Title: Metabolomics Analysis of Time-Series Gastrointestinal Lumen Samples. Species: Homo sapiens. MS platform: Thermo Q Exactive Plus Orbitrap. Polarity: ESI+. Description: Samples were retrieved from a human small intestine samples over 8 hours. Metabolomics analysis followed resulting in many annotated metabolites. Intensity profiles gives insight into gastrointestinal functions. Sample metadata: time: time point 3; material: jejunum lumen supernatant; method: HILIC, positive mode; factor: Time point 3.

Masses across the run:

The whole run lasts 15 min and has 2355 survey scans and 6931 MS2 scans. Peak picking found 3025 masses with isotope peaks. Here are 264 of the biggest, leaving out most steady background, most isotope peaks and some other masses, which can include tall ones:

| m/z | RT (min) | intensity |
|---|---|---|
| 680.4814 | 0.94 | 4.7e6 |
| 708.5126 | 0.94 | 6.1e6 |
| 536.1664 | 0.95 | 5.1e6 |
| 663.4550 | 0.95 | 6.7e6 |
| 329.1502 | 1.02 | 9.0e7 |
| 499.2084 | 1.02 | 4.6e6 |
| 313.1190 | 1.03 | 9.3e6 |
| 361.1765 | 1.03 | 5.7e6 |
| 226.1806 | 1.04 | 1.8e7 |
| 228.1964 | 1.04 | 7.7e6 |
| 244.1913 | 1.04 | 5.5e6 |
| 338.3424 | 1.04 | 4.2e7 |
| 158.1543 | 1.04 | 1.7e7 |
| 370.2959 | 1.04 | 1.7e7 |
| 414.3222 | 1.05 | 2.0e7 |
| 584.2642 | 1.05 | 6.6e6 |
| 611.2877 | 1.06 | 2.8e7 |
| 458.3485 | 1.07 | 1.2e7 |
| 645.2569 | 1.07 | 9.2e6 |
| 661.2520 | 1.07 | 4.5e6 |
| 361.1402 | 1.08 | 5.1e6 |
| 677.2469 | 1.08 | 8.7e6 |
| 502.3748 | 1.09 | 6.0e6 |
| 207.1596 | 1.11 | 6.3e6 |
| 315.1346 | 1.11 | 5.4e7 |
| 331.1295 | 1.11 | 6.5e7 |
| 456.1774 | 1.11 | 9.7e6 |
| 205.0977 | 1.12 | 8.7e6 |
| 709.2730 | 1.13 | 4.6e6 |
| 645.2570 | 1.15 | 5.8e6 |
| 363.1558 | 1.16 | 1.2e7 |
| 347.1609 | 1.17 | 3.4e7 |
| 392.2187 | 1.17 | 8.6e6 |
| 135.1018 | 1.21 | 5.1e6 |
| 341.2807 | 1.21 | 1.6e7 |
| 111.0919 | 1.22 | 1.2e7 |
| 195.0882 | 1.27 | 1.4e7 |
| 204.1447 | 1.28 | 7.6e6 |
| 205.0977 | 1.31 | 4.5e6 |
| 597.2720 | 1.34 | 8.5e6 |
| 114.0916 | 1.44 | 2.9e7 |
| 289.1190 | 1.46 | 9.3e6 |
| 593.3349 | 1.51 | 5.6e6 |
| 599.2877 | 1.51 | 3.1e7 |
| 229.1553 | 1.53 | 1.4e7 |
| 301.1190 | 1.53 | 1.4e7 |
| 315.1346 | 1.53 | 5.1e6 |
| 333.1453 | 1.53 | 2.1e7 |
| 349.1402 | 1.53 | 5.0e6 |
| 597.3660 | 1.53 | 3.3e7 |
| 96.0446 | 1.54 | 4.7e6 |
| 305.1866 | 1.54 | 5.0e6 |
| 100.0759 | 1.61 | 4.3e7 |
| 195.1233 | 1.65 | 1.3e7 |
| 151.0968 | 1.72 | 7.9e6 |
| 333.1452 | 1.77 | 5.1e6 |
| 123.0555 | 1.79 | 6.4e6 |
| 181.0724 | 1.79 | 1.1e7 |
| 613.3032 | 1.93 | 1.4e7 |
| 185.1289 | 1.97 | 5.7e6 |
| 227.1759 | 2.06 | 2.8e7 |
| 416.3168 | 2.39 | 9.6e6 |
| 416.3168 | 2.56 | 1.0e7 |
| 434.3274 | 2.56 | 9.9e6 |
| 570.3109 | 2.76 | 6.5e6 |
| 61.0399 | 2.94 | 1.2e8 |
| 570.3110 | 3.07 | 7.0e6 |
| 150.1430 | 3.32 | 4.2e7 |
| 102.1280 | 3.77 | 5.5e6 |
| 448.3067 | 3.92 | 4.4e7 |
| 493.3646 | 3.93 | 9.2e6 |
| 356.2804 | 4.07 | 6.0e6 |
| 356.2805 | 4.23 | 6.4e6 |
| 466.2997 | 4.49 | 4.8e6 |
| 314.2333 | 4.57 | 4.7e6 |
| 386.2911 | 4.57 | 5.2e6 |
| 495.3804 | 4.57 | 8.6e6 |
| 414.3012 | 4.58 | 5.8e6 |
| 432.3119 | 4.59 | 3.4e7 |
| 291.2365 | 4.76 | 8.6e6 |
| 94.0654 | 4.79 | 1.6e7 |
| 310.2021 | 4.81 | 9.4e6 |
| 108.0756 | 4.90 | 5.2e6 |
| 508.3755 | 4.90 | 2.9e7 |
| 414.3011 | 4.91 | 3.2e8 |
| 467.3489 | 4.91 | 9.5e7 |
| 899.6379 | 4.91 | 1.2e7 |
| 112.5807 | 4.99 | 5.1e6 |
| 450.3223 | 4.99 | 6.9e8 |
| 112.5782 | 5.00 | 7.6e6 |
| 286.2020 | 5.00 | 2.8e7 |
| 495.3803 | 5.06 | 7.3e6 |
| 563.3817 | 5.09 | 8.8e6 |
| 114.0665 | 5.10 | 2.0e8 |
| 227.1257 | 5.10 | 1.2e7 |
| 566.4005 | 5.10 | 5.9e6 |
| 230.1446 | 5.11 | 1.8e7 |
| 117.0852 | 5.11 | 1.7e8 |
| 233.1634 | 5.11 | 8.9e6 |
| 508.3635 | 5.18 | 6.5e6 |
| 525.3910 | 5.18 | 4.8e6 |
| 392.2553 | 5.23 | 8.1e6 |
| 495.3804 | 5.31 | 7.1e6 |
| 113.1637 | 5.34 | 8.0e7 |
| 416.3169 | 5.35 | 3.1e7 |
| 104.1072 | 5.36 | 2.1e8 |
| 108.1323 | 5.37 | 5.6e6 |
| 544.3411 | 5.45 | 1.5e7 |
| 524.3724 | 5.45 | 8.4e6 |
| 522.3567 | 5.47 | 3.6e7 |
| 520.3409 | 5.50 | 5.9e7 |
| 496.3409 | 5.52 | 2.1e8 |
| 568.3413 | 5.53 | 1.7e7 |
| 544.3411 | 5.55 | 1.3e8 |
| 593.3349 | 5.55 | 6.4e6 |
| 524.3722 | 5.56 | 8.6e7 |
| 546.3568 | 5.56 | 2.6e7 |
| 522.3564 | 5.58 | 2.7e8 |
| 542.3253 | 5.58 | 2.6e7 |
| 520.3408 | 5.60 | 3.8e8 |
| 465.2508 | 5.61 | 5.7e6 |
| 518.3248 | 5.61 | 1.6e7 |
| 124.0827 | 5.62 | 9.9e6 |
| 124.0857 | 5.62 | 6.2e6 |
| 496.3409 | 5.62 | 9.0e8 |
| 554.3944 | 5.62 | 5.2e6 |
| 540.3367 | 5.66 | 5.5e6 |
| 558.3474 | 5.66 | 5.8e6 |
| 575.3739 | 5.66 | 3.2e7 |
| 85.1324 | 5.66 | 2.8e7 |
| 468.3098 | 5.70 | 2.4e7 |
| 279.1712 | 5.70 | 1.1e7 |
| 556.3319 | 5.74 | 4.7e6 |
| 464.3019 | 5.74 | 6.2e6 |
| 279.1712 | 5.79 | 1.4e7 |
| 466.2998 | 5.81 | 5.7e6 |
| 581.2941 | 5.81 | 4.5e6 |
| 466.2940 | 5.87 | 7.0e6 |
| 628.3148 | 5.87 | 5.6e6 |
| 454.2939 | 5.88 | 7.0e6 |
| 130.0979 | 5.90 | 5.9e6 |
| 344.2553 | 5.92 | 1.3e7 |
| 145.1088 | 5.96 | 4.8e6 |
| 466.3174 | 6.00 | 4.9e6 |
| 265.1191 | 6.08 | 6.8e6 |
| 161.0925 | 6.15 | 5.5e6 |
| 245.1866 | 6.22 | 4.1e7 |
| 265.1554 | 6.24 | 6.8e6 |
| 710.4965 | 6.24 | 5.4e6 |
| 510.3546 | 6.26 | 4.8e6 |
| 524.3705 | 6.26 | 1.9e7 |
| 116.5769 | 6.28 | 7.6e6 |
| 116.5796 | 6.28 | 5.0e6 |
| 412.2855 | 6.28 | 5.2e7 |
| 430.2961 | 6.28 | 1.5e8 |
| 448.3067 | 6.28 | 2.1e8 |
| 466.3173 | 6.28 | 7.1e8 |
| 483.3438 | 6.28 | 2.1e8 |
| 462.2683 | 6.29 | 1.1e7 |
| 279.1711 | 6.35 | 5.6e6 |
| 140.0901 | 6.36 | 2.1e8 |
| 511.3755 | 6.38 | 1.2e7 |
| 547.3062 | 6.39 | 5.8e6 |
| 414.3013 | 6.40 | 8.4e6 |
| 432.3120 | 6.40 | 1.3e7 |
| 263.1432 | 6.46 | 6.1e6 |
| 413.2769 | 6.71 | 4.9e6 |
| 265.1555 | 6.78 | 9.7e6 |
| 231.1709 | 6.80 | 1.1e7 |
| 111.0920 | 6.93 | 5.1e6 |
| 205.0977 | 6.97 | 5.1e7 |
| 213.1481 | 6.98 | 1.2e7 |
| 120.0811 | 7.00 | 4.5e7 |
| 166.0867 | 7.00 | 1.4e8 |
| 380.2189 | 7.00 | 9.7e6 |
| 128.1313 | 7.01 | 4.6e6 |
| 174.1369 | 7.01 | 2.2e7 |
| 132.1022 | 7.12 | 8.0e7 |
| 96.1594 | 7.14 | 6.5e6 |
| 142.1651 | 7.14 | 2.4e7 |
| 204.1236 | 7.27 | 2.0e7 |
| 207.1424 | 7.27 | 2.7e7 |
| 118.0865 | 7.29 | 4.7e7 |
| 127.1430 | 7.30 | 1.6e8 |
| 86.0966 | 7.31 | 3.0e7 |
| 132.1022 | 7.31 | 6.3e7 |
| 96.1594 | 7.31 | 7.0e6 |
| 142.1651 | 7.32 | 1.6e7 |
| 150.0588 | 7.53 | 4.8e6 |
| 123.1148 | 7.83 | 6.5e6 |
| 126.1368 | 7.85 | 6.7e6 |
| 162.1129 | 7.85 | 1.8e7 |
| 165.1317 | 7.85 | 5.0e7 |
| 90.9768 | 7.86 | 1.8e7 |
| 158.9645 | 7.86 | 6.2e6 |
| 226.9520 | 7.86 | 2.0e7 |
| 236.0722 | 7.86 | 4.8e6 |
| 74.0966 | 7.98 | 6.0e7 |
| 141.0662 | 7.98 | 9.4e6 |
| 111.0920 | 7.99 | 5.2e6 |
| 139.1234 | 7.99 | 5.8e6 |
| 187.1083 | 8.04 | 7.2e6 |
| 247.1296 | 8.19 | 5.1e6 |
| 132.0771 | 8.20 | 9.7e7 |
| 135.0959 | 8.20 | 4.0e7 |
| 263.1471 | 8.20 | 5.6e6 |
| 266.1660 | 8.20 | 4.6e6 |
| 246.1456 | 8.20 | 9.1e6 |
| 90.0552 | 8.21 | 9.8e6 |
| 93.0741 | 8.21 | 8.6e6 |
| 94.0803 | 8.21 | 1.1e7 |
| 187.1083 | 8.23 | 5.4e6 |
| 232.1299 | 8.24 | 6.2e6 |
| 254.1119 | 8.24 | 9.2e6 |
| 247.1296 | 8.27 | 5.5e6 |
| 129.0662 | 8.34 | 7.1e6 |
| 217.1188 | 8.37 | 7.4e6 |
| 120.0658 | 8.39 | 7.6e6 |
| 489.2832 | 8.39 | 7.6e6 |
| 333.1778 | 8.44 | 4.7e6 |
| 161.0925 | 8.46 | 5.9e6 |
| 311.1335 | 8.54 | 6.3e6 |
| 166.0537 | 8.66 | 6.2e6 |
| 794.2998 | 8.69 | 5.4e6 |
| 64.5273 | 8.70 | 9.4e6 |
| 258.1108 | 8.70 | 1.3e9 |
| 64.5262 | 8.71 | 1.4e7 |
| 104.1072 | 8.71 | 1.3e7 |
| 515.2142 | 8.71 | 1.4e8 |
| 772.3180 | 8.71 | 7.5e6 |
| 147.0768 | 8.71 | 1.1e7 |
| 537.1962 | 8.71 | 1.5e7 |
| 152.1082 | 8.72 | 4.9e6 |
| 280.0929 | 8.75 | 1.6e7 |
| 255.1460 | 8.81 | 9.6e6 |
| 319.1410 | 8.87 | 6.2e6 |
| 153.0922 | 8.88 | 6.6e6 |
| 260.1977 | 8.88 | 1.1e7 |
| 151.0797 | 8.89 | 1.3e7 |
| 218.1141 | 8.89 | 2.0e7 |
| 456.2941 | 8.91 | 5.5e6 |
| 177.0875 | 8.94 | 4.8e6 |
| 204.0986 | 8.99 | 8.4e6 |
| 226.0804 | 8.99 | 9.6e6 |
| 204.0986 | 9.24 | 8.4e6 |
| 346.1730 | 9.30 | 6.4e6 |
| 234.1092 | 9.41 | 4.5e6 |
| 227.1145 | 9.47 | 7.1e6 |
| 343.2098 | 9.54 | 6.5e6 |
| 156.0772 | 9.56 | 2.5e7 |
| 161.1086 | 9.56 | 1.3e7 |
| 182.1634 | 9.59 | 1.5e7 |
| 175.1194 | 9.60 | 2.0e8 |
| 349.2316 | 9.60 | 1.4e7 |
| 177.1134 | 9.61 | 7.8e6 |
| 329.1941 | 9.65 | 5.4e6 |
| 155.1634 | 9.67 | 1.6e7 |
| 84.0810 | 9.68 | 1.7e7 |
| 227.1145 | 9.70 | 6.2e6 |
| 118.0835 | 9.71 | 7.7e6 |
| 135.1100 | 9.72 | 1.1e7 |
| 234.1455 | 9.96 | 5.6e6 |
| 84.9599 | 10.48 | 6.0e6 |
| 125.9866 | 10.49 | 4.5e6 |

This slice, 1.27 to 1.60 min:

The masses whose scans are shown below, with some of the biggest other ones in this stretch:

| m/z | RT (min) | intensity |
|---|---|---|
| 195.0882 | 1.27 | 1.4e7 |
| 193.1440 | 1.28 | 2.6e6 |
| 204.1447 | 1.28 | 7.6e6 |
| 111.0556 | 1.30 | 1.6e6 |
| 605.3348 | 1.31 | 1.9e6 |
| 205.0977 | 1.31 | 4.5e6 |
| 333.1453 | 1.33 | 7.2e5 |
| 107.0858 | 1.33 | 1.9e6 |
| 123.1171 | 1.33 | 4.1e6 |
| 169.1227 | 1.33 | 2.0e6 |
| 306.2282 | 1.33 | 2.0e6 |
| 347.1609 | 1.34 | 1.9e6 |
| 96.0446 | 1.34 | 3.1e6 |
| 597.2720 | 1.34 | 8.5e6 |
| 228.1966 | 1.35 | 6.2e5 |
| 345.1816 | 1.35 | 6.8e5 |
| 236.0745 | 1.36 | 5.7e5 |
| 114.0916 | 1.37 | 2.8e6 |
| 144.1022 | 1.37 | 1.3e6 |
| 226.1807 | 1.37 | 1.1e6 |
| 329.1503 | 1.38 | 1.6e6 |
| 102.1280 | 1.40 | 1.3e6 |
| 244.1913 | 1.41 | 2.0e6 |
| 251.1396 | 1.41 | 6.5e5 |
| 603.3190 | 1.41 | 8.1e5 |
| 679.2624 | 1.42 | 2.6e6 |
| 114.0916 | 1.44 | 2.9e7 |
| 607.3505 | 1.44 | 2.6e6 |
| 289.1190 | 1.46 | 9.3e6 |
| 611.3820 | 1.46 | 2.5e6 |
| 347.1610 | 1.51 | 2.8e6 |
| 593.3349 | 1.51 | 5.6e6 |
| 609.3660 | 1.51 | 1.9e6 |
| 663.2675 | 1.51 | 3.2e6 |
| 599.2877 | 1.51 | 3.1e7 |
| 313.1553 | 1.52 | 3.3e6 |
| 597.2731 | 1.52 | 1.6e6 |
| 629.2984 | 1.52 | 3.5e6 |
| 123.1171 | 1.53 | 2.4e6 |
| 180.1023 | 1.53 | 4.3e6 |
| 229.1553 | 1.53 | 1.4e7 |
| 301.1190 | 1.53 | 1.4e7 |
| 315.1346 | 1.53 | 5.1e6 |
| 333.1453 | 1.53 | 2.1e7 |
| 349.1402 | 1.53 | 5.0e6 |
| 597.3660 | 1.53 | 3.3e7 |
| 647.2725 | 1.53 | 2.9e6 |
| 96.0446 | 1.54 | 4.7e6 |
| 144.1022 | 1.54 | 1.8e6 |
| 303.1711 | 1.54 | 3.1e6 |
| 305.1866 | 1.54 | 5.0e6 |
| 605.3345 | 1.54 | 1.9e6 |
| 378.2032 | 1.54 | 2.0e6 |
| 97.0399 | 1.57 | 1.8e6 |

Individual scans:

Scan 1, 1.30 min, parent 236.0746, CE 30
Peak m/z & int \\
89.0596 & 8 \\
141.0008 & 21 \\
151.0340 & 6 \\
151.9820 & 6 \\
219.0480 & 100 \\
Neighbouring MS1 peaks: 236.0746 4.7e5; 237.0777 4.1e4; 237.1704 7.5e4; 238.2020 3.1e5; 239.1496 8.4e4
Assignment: Best ion formula, uncertain: C12H14NO2S+. Estimated probability 0.65.
Peak assignments: 141.0008 C6H5O2S+; 219.0480 C12H11O2S+

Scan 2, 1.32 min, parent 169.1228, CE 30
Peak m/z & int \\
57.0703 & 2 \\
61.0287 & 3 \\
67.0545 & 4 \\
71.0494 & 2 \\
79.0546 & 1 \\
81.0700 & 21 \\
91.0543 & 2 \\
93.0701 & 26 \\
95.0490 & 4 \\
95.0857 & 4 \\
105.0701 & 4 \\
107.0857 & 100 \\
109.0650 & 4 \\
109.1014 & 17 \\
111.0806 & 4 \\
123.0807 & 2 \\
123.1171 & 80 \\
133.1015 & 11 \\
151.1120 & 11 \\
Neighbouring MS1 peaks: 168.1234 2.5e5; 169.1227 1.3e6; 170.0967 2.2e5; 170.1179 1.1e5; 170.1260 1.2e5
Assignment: The ion is C10H17O2+. Estimated probability 1.00.
Peak assignments: 67.0545 C5H7+; 81.0700 C6H9+; 93.0701 C7H9+; 95.0857 C7H11+; 105.0701 C8H9+; 107.0857 C8H11+; 109.1014 C8H13+; 111.0806 C7H11O+; 123.1171 C9H15+; 133.1015 C10H13+; 151.1120 C10H15O+

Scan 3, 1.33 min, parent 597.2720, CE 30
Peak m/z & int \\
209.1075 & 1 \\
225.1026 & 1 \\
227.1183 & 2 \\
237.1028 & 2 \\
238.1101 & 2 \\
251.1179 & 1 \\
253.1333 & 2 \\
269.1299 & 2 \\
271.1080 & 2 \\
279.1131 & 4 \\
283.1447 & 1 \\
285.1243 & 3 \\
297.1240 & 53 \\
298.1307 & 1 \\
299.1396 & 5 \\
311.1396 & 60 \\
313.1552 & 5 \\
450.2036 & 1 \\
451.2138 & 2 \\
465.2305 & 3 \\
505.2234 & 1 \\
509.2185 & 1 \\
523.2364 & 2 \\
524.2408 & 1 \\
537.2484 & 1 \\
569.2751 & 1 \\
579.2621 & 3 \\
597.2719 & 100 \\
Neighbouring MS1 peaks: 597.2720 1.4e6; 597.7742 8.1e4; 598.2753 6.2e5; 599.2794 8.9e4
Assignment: Likely formula C34H36N4O6 ([M+H]+, ion C34H37N4O6+). Estimated probability 0.91.
Peak assignments: 279.1131 C17H15N2O2+; 285.1243 C16H17N2O3+; 297.1240 C17H17N2O3+; 299.1396 C17H19N2O3+; 311.1396 C18H19N2O3+; 313.1552 C18H21N2O3+; 465.2305 C29H29N4O2+; 579.2621 C34H35N4O5+; 597.2719 C34H37N4O6+ precursor
Ranked candidates for C34H36N4O6 [M+H]+: C=CC1=C(C)C(C=c2[nH]c(=Cc3[nH]c(C=C4NC(=O)C(C)=C4C=C)c(C)c3CCC(=O)O)c(CCC(=O)OC)c2C)=NC1=O (in silico): 5%; C=CC1=C(C)C(C=c2[nH]c(=Cc3[nH]c(C=C4NC(=O)C(C)=C4C=C)c(C)c3CCC(=O)OC)c(CCC(=O)O)c2C)=NC1=O (in silico): 5%; other: 90%

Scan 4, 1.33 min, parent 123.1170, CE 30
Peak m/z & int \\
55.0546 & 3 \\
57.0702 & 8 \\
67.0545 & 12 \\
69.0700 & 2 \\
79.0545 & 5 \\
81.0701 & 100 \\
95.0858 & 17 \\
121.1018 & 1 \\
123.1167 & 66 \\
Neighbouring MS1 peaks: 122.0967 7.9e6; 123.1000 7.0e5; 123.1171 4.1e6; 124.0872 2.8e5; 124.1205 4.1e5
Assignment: The ion is C9H15+. Estimated probability 1.00.
Peak assignments: 57.0702 C4H9+; 67.0545 C5H7+; 79.0545 C6H7+; 81.0701 C6H9+; 95.0858 C7H11+; 123.1167 C9H15+ precursor

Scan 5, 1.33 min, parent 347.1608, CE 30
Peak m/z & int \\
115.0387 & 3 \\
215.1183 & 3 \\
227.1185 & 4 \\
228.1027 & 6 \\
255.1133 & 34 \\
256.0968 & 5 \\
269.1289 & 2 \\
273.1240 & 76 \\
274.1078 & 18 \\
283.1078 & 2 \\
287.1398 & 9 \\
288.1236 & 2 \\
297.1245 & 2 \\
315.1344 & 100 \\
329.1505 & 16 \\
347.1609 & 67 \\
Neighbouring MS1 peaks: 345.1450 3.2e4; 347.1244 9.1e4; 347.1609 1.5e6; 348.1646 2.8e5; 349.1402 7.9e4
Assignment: The ion is C18H23N2O5+. Estimated probability 0.99.
Peak assignments: 227.1185 C14H15N2O+; 228.1027 C14H14NO2+; 255.1133 C15H15N2O2+; 256.0968 C15H14NO3+; 273.1240 C15H17N2O3+; 274.1078 C15H16NO4+; 287.1398 C16H19N2O3+; 315.1344 C17H19N2O4+; 329.1505 C18H21N2O4+; 347.1609 C18H23N2O5+ precursor

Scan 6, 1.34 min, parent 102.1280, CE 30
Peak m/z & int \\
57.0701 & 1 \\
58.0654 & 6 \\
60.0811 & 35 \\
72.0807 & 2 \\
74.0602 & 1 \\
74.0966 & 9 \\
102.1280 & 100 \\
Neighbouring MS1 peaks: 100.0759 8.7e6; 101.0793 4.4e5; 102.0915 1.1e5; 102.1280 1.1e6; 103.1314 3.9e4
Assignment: The ion is C6H16N+. Estimated probability 1.00.
Peak assignments: 58.0654 C3H8N+; 60.0811 C3H10N+; 72.0807 C4H10N+; 74.0966 C4H12N+; 102.1280 C6H16N+ precursor

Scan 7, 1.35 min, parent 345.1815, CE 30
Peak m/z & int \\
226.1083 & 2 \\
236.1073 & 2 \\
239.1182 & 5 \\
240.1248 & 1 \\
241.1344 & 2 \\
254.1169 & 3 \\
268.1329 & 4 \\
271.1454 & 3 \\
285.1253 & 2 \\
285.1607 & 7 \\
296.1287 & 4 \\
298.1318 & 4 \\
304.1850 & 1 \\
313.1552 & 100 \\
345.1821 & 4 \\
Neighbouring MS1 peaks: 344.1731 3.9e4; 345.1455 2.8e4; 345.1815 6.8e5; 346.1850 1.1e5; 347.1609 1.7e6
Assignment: Likely formula C19H24N2O4 ([M+H]+, ion C19H25N2O4+). Estimated probability 0.91.
Peak assignments: 239.1182 C15H15N2O+; 285.1607 C17H21N2O2+; 296.1287 C18H18NO3+; 313.1552 C18H21N2O3+; 345.1821 C19H25N2O4+ precursor

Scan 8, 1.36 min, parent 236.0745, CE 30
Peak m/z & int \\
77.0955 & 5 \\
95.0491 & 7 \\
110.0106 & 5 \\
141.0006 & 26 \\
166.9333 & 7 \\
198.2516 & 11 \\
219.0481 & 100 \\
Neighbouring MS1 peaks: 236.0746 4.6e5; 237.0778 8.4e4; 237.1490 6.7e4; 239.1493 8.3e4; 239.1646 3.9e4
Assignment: [M+NH4]+ of C12H10O2S: Diphenylsulfone, O=S(=O)(c1ccccc1)c1ccccc1. Estimated probability 0.94.
Peak assignments: 95.0491 C6H7O+; 141.0006 C6H5O2S+ (*S(=O)(=O)c1ccccc1); 219.0481 C12H11O2S+
Ranked candidates for C12H10O2S [M+NH4]+: Diphenylsulfone, O=S(=O)(c1ccccc1)c1ccccc1: 94%; other: 6%

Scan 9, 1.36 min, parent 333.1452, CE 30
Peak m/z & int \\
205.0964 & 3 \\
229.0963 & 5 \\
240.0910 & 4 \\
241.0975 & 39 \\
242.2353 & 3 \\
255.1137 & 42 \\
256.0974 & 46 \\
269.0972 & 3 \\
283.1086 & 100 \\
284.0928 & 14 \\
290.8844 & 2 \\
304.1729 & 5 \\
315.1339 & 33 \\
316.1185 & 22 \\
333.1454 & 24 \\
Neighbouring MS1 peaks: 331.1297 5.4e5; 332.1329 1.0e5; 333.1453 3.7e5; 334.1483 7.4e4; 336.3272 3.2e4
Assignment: Likely formula C17H20N2O5 ([M+H]+, ion C17H21N2O5+). Estimated probability 0.82.
Peak assignments: 241.0975 C14H13N2O2+; 255.1137 C15H15N2O2+; 256.0974 C15H14NO3+; 283.1086 C16H15N2O3+; 284.0928 C16H14NO4+; 315.1339 C17H19N2O4+; 316.1185 C17H18NO5+; 333.1454 C17H21N2O5+ precursor

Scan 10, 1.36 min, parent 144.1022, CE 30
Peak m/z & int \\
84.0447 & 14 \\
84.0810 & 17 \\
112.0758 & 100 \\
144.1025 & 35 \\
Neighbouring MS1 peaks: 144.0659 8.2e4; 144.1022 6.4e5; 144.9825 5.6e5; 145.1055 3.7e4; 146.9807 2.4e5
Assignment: The ion is C7H14NO2+. Estimated probability 0.99.
Peak assignments: 84.0447 C4H6NO+; 84.0810 C5H10N+; 112.0758 C6H10NO+; 144.1025 C7H14NO2+ precursor

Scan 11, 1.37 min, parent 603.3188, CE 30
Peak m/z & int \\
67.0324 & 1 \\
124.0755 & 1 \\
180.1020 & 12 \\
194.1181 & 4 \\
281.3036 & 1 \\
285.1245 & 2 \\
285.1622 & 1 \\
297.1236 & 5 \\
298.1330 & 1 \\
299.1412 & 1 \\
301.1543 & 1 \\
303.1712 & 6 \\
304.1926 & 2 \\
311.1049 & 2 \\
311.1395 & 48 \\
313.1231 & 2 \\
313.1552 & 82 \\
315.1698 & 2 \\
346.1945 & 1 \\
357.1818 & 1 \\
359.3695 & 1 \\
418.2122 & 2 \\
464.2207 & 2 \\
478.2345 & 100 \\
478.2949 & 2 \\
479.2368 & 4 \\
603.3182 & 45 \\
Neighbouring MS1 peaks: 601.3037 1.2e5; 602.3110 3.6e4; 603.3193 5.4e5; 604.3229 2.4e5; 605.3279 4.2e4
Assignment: The ion is C34H43N4O6+. Estimated probability 0.97.
Peak assignments: 180.1020 C10H14NO2+; 297.1236 C17H17N2O3+; 303.1712 C17H23N2O3+; 311.1395 C18H19N2O3+; 313.1552 C18H21N2O3+; 478.2345 C27H32N3O5+; 603.3182 C34H43N4O6+ precursor

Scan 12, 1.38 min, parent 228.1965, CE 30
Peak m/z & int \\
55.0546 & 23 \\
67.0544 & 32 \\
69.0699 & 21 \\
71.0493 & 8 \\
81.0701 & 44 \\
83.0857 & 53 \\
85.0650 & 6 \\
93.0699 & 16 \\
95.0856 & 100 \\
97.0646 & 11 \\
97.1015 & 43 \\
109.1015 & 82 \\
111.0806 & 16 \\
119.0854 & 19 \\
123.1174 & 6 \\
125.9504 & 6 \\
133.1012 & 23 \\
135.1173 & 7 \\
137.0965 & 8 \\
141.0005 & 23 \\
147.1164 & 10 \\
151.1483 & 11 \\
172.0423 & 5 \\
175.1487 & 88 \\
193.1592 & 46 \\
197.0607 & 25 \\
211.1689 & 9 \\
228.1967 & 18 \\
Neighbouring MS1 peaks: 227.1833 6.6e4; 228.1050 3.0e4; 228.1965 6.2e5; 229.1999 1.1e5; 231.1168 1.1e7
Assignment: The ion is C13H26NO2+. Estimated probability 1.00. Class: Fatty Acyls.
Peak assignments: 55.0546 C4H7+; 67.0544 C5H7+; 69.0699 C5H9+; 71.0493 C4H7O+; 81.0701 C6H9+; 83.0857 C6H11+; 85.0650 C5H9O+; 93.0699 C7H9+; 95.0856 C7H11+; 97.0646 C6H9O+; 97.1015 C7H13+; 109.1015 C8H13+; 111.0806 C7H11O+; 119.0854 C9H11+; 123.1174 C9H15+; 133.1012 C10H13+; 135.1173 C10H15+; 147.1164 C11H15+; 151.1483 C11H19+; 175.1487 C13H19+; 193.1592 C13H21O+; 211.1689 C13H23O2+; 228.1967 C13H26NO2+ precursor

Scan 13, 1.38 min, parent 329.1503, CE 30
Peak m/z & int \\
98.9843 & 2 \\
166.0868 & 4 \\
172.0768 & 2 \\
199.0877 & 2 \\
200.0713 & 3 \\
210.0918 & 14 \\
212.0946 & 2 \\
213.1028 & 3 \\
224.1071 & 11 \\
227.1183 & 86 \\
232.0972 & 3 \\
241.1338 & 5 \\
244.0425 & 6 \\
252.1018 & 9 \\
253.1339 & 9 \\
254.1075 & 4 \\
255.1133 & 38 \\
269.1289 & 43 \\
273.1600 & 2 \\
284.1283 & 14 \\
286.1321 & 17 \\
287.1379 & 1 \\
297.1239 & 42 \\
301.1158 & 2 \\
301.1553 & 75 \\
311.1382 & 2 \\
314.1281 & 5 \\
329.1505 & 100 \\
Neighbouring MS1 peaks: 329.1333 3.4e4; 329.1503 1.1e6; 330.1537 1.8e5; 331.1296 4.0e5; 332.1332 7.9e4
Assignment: The ion is C18H21N2O4+. Estimated probability 1.00.
Peak assignments: 166.0868 C9H12NO2+; 210.0918 C14H12NO+; 224.1071 C15H14NO+; 227.1183 C14H15N2O+; 241.1338 C15H17N2O+; 252.1018 C16H14NO2+; 253.1339 C16H17N2O+; 255.1133 C15H15N2O2+; 269.1289 C16H17N2O2+; 284.1283 C17H18NO3+; 286.1321 C16H18N2O3+•; 297.1239 C17H17N2O3+; 301.1553 C17H21N2O3+; 329.1505 C18H21N2O4+ precursor

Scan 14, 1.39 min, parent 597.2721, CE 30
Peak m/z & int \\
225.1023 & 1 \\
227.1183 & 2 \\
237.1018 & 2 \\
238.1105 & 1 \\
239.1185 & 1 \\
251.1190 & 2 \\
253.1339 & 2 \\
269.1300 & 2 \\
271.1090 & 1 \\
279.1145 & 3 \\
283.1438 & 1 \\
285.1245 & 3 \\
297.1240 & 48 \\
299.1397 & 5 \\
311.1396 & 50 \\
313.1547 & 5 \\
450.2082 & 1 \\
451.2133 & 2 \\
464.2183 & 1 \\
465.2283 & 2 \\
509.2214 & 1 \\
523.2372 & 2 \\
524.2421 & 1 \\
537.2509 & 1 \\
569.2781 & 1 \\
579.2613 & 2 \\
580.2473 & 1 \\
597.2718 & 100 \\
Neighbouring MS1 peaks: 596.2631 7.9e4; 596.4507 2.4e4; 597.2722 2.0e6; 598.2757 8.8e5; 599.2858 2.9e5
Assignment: Likely formula C34H36N4O6 ([M+H]+, ion C34H37N4O6+). Estimated probability 0.91.
Peak assignments: 237.1018 C15H13N2O+; 253.1339 C16H17N2O+; 279.1145 C17H15N2O2+; 285.1245 C16H17N2O3+; 297.1240 C17H17N2O3+; 299.1397 C17H19N2O3+; 311.1396 C18H19N2O3+; 313.1547 C18H21N2O3+; 579.2613 C34H35N4O5+; 597.2718 C34H37N4O6+ precursor
Ranked candidates for C34H36N4O6 [M+H]+: C=CC1=C(C)C(C=c2[nH]c(=Cc3[nH]c(C=C4NC(=O)C(C)=C4C=C)c(C)c3CCC(=O)O)c(CCC(=O)OC)c2C)=NC1=O (in silico): 5%; C=CC1=C(C)C(C=c2[nH]c(=Cc3[nH]c(C=C4NC(=O)C(C)=C4C=C)c(C)c3CCC(=O)OC)c(CCC(=O)O)c2C)=NC1=O (in silico): 5%; other: 90%

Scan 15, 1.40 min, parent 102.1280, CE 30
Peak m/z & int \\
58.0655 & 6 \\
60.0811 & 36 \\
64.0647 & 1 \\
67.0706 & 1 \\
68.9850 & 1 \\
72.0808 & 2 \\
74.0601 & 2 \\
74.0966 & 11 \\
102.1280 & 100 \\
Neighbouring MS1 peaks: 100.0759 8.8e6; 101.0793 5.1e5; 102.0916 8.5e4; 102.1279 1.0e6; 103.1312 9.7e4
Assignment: The ion is C6H16N+. Estimated probability 1.00. Class: Organonitrogen compounds.
Peak assignments: 58.0655 C3H8N+; 60.0811 C3H10N+; 72.0808 C4H10N+; 74.0966 C4H12N+; 102.1280 C6H16N+ precursor

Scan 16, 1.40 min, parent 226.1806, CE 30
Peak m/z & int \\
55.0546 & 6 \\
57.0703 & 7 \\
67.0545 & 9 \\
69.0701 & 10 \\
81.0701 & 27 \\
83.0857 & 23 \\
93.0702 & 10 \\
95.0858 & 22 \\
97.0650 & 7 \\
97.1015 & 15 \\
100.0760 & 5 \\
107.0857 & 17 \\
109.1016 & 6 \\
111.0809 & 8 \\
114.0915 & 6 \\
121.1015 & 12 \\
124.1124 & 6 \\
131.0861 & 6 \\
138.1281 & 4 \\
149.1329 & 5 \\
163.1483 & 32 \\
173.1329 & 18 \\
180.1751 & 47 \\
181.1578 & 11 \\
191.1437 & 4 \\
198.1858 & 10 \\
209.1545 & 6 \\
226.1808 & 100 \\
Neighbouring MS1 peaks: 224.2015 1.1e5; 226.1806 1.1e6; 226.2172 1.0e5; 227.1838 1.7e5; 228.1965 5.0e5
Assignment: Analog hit: FA 13:1;O2 | [M+H-H2O]+ | delta -0.9840 | +HN -O. That gives C13H24NO2+. Probably O replaced by NH (such as acid to amide); the site is not known. Treat the relationship as a lead only.
Peak assignments: 55.0546 C4H7+; 57.0703 C4H9+; 67.0545 C5H7+; 69.0701 C5H9+; 81.0701 C6H9+; 83.0857 C6H11+; 93.0702 C7H9+; 95.0858 C7H11+; 97.0650 C6H9O+; 97.1015 C7H13+; 100.0760 C5H10NO+; 107.0857 C8H11+; 109.1016 C8H13+; 111.0809 C7H11O+; 114.0915 C6H12NO+; 121.1015 C9H13+; 124.1124 C8H14N+; 138.1281 C9H16N+; 163.1483 C12H19+; 180.1751 C12H22N+; 226.1808 C13H24NO2+ precursor

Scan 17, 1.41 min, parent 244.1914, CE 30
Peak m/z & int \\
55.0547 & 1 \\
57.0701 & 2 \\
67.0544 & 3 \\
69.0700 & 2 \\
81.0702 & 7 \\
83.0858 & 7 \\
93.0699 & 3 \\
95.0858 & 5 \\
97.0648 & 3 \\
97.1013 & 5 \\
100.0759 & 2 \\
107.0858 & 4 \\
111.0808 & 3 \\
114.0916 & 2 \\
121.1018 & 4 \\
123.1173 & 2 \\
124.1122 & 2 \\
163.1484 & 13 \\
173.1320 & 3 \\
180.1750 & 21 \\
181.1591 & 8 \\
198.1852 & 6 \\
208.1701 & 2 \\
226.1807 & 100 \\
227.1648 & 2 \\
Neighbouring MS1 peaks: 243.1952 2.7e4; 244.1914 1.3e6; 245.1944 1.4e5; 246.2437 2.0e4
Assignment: Likely formula C13H25NO3 ([M+H]+, ion C13H26NO3+). Estimated probability 0.99.
Peak assignments: 81.0702 C6H9+; 83.0858 C6H11+; 95.0858 C7H11+; 97.1013 C7H13+; 107.0858 C8H11+; 121.1018 C9H13+; 163.1484 C12H19+; 180.1750 C12H22N+; 181.1591 C12H21O+; 198.1852 C12H24NO+; 226.1807 C13H24NO2+
Ranked candidates for C13H25NO3 [M+H]+: 13-amino-13-oxotridecanoic acid, NC(=O)CCCCCCCCCCCC(=O)O (in silico): 21%; other: 79%

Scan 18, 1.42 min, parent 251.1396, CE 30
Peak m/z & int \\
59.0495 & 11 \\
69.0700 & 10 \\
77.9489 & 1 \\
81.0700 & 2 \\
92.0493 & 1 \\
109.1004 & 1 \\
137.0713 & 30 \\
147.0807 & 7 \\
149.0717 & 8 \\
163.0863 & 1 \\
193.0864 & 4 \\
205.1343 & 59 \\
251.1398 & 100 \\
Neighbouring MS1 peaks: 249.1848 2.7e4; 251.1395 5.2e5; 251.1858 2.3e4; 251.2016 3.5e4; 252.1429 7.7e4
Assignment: Likely formula C13H18N2O3 ([M+H]+, ion C13H19N2O3+). Estimated probability 0.93.
Peak assignments: 59.0495 C3H7O+; 69.0700 C5H9+; 137.0713 C7H9N2O+; 147.0807 C10H11O+; 149.0717 C8H9N2O+; 193.0864 C11H13O3+; 205.1343 C12H17N2O+; 251.1398 C13H19N2O3+ precursor

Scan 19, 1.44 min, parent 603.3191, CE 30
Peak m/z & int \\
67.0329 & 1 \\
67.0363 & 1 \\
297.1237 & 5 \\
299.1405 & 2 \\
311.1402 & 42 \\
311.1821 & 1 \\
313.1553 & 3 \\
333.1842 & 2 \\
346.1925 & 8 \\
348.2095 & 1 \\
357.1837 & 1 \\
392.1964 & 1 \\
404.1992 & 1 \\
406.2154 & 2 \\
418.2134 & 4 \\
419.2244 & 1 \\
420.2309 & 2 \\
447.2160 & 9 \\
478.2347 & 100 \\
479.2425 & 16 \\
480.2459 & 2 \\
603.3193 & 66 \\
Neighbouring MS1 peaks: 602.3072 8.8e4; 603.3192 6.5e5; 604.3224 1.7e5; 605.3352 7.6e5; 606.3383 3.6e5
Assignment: Likely formula C34H42N4O6 ([M+H]+, ion C34H43N4O6+). Estimated probability 0.93. Class: Tetrapyrroles and derivatives.
Peak assignments: 297.1237 C17H17N2O3+; 311.1402 C18H19N2O3+; 346.1925 C22H24N3O+; 478.2347 C27H32N3O5+; 479.2425 C27H33N3O5+•; 603.3193 C34H43N4O6+ precursor

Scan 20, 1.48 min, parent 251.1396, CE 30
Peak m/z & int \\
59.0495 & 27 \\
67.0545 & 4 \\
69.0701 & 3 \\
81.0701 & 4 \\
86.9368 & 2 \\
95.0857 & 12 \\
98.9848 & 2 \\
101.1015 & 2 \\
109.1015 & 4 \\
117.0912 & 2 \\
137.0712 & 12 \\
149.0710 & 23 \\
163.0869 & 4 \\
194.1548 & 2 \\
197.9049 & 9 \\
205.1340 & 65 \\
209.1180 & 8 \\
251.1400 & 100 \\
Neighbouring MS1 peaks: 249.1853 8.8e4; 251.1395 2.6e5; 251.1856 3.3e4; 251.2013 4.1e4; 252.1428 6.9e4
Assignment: Likely formula C13H18N2O3 ([M+H]+, ion C13H19N2O3+). Estimated probability 0.90.
Peak assignments: 59.0495 C3H7O+; 67.0545 C5H7+; 69.0701 C5H9+; 81.0701 C6H9+; 95.0857 C7H11+; 109.1015 C8H13+; 137.0712 C7H9N2O+; 149.0710 C8H9N2O+; 163.0869 C9H11N2O+; 205.1340 C12H17N2O+; 209.1180 C12H17O3+; 251.1400 C13H19N2O3+ precursor

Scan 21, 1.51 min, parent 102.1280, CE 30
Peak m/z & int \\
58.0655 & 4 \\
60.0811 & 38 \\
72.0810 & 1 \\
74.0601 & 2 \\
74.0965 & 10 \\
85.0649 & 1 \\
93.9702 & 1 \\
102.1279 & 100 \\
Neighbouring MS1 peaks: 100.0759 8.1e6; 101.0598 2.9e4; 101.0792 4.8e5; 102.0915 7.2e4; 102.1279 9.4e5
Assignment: The ion is C6H16N+. Estimated probability 1.00. Class: Organonitrogen compounds.
Peak assignments: 58.0655 C3H8N+; 60.0811 C3H10N+; 74.0965 C4H12N+; 102.1279 C6H16N+ precursor

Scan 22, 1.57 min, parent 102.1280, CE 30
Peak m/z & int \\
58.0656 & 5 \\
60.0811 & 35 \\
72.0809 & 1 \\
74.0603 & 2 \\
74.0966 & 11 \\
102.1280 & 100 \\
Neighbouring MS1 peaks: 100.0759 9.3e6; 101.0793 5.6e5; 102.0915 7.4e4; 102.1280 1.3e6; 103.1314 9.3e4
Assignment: The ion is C6H16N+. Estimated probability 1.00. Class: Organonitrogen compounds.
Peak assignments: 58.0656 C3H8N+; 60.0811 C3H10N+; 74.0966 C4H12N+; 102.1280 C6H16N+ precursor

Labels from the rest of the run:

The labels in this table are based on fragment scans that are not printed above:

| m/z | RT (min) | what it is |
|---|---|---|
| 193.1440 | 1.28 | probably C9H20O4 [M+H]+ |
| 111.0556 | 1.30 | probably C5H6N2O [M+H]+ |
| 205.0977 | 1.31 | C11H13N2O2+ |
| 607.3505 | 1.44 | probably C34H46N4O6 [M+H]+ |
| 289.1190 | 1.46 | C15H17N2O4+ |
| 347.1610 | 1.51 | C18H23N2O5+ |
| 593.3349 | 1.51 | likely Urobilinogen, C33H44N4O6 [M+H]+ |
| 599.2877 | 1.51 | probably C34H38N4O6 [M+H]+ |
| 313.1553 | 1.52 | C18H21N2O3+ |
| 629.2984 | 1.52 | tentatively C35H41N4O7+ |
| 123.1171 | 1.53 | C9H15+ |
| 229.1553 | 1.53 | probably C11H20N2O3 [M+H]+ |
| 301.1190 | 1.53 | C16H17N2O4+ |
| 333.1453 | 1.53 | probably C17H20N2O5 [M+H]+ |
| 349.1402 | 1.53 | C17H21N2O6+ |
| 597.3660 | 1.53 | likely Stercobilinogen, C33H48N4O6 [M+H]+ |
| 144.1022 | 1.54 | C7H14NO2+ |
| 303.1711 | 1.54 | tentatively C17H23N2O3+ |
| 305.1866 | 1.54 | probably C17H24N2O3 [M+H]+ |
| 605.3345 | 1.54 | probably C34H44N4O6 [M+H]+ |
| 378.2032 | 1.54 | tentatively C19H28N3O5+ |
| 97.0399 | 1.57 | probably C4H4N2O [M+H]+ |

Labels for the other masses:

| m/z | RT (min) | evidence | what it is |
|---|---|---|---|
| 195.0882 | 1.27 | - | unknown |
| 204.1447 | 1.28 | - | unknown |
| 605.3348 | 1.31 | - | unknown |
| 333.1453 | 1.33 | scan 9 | probably C17H20N2O5 [M+H]+ |
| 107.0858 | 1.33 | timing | probably an in-source fragment of the molecule that gives 169.1227 (C10H17O2+) |
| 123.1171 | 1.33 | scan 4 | C9H15+ |
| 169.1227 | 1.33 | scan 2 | C10H17O2+ |
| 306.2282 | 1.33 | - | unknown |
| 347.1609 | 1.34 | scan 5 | C18H23N2O5+ |
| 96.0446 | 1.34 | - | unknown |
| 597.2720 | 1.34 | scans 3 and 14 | probably C34H36N4O6 [M+H]+ |
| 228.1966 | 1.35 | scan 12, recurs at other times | C13H26NO2+ (perhaps background, or a peak's tail) |
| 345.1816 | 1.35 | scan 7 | probably C19H24N2O4 [M+H]+ |
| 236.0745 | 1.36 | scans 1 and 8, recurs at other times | Diphenylsulfone, C12H10O2S [M+NH4]+, usually a lab contaminant (perhaps background, or a peak's tail) |
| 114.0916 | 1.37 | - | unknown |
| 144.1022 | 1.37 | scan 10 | C7H14NO2+ |
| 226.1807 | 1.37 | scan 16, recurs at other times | C13H24NO2+ (perhaps background, or a peak's tail) |
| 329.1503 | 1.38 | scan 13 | C18H21N2O4+ |
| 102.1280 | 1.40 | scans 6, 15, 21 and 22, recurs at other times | C6H16N+ (perhaps background, or a peak's tail) |
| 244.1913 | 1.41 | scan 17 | probably C13H25NO3 [M+H]+ |
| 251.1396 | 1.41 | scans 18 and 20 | probably C13H18N2O3 [M+H]+ |
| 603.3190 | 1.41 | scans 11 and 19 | probably C34H42N4O6 [M+H]+ |
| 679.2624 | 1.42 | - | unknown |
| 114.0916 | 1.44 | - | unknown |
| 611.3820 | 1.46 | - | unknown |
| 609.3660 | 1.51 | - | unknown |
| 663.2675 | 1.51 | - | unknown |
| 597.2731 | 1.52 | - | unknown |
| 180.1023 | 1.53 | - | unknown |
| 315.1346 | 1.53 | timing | probably [M+H-H2O]+ of the molecule that gives 333.1453 (C17H20N2O5) |
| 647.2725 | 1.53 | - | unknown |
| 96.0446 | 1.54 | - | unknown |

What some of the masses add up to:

- At 1.53 min, 2 masses probably come from one molecule, C17H20N2O5: 333.1453 [M+H]+ and 315.1346 [M+H-H2O]+.